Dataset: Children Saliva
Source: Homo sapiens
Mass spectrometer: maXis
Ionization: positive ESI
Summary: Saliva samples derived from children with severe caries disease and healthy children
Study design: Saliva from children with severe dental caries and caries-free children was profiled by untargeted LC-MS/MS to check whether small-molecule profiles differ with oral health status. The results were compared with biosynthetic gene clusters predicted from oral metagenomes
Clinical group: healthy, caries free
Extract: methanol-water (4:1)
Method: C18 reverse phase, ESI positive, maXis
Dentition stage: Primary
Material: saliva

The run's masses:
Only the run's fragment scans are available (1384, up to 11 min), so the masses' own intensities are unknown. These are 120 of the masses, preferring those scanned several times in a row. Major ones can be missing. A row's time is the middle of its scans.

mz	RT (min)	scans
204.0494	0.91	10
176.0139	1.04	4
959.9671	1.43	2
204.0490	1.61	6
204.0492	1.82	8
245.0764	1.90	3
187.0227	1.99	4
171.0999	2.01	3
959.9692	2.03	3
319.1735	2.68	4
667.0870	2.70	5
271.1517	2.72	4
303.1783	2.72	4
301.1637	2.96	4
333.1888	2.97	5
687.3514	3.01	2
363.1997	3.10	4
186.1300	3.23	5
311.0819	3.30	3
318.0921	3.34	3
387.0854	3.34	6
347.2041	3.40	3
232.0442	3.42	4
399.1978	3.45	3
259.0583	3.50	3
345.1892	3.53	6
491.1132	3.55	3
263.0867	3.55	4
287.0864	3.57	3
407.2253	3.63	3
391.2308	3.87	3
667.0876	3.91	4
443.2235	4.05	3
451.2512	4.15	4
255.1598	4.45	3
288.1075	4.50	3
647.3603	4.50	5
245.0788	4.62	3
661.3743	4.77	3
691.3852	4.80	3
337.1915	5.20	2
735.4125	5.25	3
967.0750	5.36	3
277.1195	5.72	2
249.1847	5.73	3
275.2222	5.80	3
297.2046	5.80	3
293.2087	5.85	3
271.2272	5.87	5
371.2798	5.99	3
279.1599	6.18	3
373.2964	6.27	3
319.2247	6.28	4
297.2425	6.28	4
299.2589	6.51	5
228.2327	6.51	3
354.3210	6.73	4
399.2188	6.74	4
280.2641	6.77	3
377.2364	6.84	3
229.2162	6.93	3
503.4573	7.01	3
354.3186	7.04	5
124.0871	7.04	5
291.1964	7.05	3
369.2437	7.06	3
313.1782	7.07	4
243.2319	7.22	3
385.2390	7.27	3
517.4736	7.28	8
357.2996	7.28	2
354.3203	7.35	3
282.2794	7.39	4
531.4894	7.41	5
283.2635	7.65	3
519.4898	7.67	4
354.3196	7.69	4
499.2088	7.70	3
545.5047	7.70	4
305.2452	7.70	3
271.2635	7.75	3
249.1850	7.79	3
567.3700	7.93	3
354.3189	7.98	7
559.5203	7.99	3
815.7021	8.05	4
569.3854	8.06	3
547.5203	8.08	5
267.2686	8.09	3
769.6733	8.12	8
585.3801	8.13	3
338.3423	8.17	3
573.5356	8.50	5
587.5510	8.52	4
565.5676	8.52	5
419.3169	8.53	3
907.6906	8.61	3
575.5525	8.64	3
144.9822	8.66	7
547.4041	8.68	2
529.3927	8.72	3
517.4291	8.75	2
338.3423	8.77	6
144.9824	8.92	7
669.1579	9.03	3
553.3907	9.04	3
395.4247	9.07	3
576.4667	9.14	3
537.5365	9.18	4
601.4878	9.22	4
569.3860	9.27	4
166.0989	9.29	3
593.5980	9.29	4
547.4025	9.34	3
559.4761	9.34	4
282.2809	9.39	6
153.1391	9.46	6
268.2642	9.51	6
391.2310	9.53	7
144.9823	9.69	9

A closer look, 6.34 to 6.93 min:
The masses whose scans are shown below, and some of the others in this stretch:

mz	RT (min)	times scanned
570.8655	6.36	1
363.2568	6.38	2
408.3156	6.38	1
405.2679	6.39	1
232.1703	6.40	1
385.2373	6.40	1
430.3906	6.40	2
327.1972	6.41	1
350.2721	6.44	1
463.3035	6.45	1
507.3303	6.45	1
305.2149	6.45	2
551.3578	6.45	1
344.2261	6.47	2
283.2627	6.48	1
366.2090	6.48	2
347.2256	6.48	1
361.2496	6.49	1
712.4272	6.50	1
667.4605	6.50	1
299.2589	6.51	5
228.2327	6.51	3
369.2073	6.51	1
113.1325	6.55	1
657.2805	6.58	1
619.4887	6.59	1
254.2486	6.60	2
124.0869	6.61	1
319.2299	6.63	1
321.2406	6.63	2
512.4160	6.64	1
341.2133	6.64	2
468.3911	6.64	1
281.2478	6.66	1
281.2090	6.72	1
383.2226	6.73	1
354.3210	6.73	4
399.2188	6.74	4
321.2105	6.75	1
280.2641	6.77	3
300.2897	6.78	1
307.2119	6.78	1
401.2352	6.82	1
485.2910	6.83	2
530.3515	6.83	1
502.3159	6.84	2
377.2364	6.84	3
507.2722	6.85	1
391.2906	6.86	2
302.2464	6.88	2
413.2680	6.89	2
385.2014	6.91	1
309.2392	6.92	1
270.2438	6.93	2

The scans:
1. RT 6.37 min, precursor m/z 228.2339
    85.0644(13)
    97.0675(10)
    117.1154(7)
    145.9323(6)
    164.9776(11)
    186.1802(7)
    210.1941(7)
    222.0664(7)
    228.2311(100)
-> Best ion formula, uncertain: C14H30NO+. A better scan would help confirm this.

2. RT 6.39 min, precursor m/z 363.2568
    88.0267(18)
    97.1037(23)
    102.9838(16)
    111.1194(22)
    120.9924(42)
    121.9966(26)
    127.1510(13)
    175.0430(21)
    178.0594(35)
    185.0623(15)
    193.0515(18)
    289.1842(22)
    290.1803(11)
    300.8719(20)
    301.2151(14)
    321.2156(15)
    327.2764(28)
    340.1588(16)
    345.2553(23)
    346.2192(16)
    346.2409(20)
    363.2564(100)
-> Best ion formula, uncertain: C19H39O4S+. A better scan would help confirm this. Some main peaks are unassigned, so the spectrum may be mixed.

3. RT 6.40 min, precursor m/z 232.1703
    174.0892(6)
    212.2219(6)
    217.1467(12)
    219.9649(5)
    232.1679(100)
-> C15H22NO+; most likely C15H21NO as [M+H]+. No structure assigned.

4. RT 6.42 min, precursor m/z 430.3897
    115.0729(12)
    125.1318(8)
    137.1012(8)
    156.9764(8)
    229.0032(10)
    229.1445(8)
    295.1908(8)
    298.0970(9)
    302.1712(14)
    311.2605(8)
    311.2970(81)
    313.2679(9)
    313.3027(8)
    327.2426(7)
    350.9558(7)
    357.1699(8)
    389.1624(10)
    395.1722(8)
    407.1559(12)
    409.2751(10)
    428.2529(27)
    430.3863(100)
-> Best ion formula, uncertain: C25H52NO4+.

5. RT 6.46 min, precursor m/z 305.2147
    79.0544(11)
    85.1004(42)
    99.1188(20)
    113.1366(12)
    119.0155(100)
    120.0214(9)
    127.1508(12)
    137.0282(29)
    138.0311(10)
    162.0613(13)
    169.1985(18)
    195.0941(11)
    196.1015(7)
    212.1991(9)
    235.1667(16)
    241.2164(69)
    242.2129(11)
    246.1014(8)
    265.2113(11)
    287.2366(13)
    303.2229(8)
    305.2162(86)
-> C16H33O3S+; most likely C16H32O3S as [M+H]+. No structure assigned. A better scan would help confirm this. Confidence 0.89.
Peak formulas, by exact mass: 79.0544 C6H7+ | 85.1004 C6H13+ | 119.0155 C4H7O2S+ | 241.2164 C15H29O2+ loss of CH4OS | 305.2162 precursor

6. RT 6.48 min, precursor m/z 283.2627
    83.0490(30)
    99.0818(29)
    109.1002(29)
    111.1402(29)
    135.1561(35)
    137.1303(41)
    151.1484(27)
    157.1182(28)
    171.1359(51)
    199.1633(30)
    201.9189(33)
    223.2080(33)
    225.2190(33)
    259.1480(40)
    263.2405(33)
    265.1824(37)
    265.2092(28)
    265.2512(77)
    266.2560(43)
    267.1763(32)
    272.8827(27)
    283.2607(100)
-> C18H35O2+; most likely C18H34O2 as [M+H]+. No structure assigned. Some main peaks are unassigned, so the spectrum may be mixed.

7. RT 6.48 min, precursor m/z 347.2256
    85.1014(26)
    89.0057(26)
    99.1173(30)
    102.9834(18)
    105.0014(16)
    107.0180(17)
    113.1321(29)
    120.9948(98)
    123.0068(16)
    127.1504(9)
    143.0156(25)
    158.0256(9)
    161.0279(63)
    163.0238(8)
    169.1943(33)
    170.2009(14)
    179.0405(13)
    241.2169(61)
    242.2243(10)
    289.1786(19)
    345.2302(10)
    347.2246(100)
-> Best ion formula, uncertain: C18H35O4S+. Confidence 0.58.
Peak formulas, by exact mass: 85.1014 C6H13+ | 89.0057 C3H5OS+ | 99.1173 C7H15+ | 105.0014 C3H5O2S+ | 113.1321 C8H17+ | 120.9948 C3H5O3S+ | 143.0156 C6H7O2S+ | 169.1943 C12H25+ | 241.2169 C15H29O2+ | 347.2246 precursor

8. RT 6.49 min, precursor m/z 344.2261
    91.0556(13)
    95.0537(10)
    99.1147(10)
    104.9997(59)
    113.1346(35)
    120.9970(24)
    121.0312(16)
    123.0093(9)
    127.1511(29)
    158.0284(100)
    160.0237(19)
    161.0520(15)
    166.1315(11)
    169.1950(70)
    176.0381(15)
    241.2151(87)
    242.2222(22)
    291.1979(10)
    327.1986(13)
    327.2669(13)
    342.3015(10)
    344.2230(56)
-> Best ion formula, uncertain: C18H34NO3S+. Confidence 0.66.
Peak formulas, by exact mass: 104.9997 C3H5O2S+ | 121.0312 C4H9O2S+ | 169.1950 C12H25+ | 176.0381 C6H10NO3S+ | 241.2151 C15H29O2+ | 291.1979 C15H31O3S+ loss of C3H3N | 327.1986 C18H31O3S+ loss of NH3 | 344.2230 precursor

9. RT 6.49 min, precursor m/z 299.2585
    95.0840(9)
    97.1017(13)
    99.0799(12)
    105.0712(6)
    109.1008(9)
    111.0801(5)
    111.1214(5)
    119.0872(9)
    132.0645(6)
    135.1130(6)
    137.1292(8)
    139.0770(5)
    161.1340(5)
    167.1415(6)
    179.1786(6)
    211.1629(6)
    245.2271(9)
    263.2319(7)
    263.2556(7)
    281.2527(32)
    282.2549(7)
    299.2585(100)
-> Composition C18H35O3+; not identified further.

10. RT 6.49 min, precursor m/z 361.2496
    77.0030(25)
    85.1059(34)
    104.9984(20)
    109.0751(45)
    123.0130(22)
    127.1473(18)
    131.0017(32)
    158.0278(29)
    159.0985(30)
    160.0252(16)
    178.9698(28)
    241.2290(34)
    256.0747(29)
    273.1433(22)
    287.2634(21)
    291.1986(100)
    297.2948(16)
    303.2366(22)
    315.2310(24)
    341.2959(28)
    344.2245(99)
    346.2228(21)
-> Best ion formula, uncertain: C21H33N2O3+.

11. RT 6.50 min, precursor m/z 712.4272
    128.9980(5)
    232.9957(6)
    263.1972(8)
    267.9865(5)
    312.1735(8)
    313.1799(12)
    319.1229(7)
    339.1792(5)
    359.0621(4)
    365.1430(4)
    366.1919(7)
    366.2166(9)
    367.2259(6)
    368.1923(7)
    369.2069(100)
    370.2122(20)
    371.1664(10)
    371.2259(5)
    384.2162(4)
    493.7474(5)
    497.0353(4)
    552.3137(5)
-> Best ion formula, uncertain: C37H62NO12+. Confidence 0.55.
Peak formulas, by exact mass: 312.1735 C23H22N+ | 313.1799 C20H25O3+ | 319.1229 C10H23O11+ | 339.1792 C18H27O6+ | 359.0621 C14H15O11+ | 365.1430 C15H25O10+ | 366.1919 C19H28NO6+ | 367.2259 C24H31O3+ | 368.1923 C15H30NO9+ | 369.2069 C23H29O4+ | 371.2259 C16H35O9+ | 384.2162 C23H30NO4+

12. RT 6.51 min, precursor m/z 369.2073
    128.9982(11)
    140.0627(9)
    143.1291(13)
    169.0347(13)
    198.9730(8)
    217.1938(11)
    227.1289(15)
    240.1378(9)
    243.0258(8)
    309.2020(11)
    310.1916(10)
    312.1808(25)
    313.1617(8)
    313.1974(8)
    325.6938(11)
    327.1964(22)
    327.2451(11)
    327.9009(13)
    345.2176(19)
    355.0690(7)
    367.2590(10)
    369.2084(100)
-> Best ion formula, uncertain: C18H34NaO4S+. This ion alone may not settle the call.

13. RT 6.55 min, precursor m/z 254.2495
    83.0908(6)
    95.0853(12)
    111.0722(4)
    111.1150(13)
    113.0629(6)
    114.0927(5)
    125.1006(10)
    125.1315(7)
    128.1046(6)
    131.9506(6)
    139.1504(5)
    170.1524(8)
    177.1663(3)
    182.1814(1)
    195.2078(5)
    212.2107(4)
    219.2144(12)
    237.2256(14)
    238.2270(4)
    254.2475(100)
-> Composition C16H32NO+; not identified further. A better scan would help confirm this.

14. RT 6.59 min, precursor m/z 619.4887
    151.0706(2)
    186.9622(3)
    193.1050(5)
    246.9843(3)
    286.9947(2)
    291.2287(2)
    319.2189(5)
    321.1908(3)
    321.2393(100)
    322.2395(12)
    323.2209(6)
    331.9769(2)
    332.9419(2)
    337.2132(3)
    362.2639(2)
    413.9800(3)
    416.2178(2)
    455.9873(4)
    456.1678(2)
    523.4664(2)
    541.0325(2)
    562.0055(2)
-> Best ion formula, uncertain: C36H68NaO6+. Confidence 0.82.
Peak formulas, by exact mass: 321.2393 C18H34NaO3+

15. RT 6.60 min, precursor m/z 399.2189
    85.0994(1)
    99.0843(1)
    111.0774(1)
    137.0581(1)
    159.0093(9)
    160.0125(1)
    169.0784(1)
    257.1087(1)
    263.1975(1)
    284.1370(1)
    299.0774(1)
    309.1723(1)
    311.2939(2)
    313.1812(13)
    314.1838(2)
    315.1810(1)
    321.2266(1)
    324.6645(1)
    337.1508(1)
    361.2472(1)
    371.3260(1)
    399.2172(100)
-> Best ion formula, uncertain: C24H31O5+. A better scan would help confirm this.

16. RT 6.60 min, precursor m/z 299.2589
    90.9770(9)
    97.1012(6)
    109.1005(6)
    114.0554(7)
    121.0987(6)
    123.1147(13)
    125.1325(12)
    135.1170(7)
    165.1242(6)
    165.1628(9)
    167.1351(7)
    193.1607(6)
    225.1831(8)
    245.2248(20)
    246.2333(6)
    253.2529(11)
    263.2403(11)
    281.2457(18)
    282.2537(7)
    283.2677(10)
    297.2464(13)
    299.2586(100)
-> Composition C18H35O3+; not identified further.

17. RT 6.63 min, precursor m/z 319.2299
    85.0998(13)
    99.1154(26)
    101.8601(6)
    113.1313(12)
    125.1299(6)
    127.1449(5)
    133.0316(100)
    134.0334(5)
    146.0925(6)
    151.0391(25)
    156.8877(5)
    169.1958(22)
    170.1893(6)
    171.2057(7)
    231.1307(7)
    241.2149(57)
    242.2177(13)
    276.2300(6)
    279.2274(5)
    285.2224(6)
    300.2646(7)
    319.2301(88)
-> Small ions: 169.1958 C12H25+, 113.1313 C8H17+. Tentative formulas, best first: C17H35O3S+ 0.45. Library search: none.

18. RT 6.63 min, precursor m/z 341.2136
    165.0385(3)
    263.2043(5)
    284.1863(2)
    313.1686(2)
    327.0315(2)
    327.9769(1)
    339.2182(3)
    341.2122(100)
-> Best ion formula, uncertain: C22H29O3+. A better scan would help confirm this.

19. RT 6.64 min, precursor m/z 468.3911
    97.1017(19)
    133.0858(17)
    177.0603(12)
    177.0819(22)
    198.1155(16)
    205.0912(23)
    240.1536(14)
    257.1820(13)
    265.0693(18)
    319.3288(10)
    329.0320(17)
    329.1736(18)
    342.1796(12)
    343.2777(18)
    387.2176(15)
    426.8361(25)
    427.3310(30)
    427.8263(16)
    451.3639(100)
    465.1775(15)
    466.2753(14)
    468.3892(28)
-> Mass differences fit NH3 to 451.3639. Small ions: 97.1017 C7H13+. No formula scored well. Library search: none.

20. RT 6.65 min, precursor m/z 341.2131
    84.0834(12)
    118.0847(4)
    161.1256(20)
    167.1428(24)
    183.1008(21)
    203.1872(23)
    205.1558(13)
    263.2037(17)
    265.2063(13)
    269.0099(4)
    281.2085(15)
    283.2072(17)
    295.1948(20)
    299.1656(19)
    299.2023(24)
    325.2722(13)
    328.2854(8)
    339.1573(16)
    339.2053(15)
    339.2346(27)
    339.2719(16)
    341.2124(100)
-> Best ion formula, uncertain: C22H29O3+. A better scan would help confirm this.

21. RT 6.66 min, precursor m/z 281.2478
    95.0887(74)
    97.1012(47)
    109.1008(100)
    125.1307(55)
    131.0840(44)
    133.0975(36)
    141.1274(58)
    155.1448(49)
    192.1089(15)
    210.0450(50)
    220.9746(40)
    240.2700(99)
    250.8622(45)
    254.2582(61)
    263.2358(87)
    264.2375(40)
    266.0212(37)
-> Composition C18H33O2+; not identified further.

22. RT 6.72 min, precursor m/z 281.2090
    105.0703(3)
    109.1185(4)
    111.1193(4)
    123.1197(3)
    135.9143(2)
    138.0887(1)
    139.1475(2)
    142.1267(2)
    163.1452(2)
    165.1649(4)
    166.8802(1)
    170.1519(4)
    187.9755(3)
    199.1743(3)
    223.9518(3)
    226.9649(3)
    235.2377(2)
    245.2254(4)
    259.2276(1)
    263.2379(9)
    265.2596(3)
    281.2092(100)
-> Best ion formula, uncertain: C15H30NaO3+. This ion alone may not settle the call.

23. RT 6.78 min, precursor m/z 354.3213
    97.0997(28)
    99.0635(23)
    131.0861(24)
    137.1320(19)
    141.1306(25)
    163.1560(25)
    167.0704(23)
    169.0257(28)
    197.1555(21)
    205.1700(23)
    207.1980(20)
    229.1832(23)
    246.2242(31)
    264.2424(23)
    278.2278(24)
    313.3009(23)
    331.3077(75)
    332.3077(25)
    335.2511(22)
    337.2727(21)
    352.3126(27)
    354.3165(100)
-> Small ions: 163.1560 C6H19N4O+, 137.1320 C10H17+, 131.0861 C10H11+. No formula scored well. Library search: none.

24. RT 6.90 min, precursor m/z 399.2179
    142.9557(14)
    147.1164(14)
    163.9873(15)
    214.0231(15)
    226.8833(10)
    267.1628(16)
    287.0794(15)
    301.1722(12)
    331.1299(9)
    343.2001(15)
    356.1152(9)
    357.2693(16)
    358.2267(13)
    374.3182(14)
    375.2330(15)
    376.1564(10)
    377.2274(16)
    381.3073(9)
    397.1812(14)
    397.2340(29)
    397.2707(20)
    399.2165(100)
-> Best ion formula, uncertain: C19H36NaO5S+. This ion alone may not settle the call.

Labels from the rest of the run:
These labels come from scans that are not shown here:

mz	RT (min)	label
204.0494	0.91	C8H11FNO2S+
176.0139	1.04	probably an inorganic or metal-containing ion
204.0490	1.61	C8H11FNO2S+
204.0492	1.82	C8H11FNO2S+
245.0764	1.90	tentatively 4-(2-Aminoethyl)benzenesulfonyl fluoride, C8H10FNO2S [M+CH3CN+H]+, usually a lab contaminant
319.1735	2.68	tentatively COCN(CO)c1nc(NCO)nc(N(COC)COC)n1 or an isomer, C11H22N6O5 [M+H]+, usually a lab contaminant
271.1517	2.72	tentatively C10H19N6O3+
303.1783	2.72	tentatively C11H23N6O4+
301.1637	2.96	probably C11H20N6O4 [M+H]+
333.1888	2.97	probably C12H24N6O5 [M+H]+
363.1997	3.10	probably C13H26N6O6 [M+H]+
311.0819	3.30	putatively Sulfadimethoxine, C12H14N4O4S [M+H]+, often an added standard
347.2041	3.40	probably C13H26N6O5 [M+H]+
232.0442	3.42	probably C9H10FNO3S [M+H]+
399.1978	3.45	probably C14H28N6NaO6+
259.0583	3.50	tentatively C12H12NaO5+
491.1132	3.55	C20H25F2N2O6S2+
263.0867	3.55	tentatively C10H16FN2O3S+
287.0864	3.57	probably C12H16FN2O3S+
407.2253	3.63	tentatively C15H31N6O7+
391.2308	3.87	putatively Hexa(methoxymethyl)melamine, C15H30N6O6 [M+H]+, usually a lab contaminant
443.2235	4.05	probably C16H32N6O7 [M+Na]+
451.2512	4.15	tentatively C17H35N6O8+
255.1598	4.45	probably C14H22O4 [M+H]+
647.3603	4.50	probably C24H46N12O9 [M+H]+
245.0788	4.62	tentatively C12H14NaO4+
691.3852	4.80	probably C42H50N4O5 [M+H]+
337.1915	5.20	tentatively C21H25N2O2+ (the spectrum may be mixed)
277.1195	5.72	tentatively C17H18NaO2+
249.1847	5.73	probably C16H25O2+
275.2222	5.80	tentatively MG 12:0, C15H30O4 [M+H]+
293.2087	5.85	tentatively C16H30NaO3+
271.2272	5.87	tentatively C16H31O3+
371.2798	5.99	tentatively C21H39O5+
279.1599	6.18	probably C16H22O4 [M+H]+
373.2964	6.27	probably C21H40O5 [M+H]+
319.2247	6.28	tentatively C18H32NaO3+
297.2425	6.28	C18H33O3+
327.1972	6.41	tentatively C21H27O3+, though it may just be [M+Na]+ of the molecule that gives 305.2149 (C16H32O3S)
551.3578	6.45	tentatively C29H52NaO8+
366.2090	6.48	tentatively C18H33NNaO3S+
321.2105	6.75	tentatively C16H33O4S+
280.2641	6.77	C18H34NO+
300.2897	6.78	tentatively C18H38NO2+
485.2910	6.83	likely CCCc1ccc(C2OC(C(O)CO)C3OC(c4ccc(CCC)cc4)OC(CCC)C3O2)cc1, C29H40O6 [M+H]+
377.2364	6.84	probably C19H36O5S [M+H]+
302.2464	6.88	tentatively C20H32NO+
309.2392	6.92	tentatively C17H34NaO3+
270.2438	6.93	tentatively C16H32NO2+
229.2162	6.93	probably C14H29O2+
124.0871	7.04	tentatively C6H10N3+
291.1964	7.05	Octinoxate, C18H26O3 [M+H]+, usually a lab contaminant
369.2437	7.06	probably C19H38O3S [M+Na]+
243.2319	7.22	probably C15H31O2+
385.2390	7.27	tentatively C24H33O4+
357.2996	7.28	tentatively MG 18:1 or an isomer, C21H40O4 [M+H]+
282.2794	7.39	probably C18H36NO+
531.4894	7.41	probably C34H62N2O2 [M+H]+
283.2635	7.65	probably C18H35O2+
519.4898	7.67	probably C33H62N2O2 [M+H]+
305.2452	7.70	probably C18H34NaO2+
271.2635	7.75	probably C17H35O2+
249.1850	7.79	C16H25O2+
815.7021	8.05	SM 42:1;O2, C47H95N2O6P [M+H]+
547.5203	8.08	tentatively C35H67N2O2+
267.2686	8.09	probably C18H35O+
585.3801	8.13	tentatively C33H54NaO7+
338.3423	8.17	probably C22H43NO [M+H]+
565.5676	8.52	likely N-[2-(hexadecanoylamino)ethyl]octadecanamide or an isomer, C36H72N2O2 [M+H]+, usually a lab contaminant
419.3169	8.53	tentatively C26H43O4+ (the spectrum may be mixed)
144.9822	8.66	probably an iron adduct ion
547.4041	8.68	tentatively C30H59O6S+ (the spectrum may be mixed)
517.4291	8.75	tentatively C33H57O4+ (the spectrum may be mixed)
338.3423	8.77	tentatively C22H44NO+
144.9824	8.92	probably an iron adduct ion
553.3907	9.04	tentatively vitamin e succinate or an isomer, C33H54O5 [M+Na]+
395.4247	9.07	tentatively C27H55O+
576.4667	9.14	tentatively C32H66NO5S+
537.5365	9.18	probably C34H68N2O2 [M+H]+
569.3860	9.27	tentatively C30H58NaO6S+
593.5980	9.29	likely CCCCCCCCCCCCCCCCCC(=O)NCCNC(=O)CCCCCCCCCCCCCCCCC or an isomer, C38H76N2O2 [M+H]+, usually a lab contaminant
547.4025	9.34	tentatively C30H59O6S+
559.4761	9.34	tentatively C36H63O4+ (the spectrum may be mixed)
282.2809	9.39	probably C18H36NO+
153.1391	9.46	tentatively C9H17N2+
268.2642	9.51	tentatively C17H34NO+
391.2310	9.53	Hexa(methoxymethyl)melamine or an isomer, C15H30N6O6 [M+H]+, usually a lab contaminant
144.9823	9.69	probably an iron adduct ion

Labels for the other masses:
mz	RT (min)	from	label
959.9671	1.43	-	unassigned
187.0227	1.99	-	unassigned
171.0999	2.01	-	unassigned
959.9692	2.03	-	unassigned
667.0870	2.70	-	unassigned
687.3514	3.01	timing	probably [2M+Na]+ of the molecule that gives 333.1888 (C12H24N6O5)
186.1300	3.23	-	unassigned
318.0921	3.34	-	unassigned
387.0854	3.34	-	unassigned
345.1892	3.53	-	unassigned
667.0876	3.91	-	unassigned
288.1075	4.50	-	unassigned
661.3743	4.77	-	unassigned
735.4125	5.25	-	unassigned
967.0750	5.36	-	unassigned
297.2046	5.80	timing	probably [M+Na]+ of the molecule that gives 275.2222 (tentatively MG 12:0)
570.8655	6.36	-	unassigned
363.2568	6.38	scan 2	tentatively C19H39O4S+ (the spectrum may be mixed)
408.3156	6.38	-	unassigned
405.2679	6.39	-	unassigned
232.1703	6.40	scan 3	probably C15H21NO [M+H]+
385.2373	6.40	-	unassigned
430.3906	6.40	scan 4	tentatively C25H52NO4+
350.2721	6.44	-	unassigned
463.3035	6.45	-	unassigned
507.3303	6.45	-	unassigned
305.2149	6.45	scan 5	probably C16H32O3S [M+H]+
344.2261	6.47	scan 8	tentatively C18H34NO3S+
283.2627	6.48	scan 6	probably C18H34O2 [M+H]+ (the spectrum may be mixed)
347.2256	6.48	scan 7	tentatively C18H35O4S+
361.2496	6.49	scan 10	tentatively C21H33N2O3+
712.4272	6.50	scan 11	tentatively C37H62NO12+
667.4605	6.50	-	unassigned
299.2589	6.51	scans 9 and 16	probably C18H35O3+
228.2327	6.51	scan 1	tentatively C14H30NO+
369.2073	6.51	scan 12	tentatively C18H34NaO4S+
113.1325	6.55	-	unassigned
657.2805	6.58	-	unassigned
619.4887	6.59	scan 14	tentatively C36H68NaO6+
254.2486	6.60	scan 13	probably C16H32NO+
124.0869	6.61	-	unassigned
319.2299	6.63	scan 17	unassigned
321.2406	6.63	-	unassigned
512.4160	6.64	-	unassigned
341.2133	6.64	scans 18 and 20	tentatively C22H29O3+
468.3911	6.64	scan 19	unassigned
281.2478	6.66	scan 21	probably C18H33O2+
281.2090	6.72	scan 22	tentatively C15H30NaO3+
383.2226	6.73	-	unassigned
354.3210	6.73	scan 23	unassigned
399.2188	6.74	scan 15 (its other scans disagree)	tentatively C24H31O5+
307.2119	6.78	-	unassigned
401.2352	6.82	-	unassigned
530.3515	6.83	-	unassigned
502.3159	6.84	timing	probably [M+NH4]+ of the molecule that gives 485.2910 (C29H40O6)
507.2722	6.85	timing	probably [M+Na]+ of the molecule that gives 485.2910 (C29H40O6)
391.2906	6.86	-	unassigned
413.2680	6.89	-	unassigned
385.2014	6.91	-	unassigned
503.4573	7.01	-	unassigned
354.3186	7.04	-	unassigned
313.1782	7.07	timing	probably [M+Na]+ of the molecule that gives 291.1964 (Octinoxate), usually a lab contaminant
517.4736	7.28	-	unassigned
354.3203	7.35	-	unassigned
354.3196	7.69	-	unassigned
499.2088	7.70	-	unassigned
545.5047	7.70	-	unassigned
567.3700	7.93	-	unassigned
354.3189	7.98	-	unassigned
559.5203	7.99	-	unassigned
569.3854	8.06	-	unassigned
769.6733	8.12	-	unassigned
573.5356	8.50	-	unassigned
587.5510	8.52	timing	probably [M+Na]+ of the molecule that gives 565.5676 (likely N-[2-(hexadecanoylamino)ethyl]octadecanamide or an isomer), usually a lab contaminant
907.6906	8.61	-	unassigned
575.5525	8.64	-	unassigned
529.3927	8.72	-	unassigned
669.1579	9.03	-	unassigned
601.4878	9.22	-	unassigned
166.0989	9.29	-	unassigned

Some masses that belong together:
- At 2.97 min, 2 masses probably come from one molecule, C12H24N6O5: 333.1888 [M+H]+ and 687.3514 [2M+Na]+.
- At 5.80 min, 2 masses probably come from one molecule, tentatively MG 12:0 (C15H30O4): 275.2222 [M+H]+ and 297.2046 [M+Na]+.
- At 6.83 min, 3 masses probably come from one molecule, likely CCCc1ccc(C2OC(C(O)CO)C3OC(c4ccc(CCC)cc4)OC(CCC)C3O2)cc1 (C29H40O6): 485.2910 [M+H]+, 507.2722 [M+Na]+ and 502.3159 [M+NH4]+.
- At 7.05 min, 2 masses probably come from one molecule, Octinoxate (C18H26O3), usually a lab contaminant: 291.1964 [M+H]+ and 313.1782 [M+Na]+.
- At 8.52 min, 2 masses probably come from one molecule, likely N-[2-(hexadecanoylamino)ethyl]octadecanamide or an isomer (C36H72N2O2), usually a lab contaminant: 565.5676 [M+H]+ and 587.5510 [M+Na]+.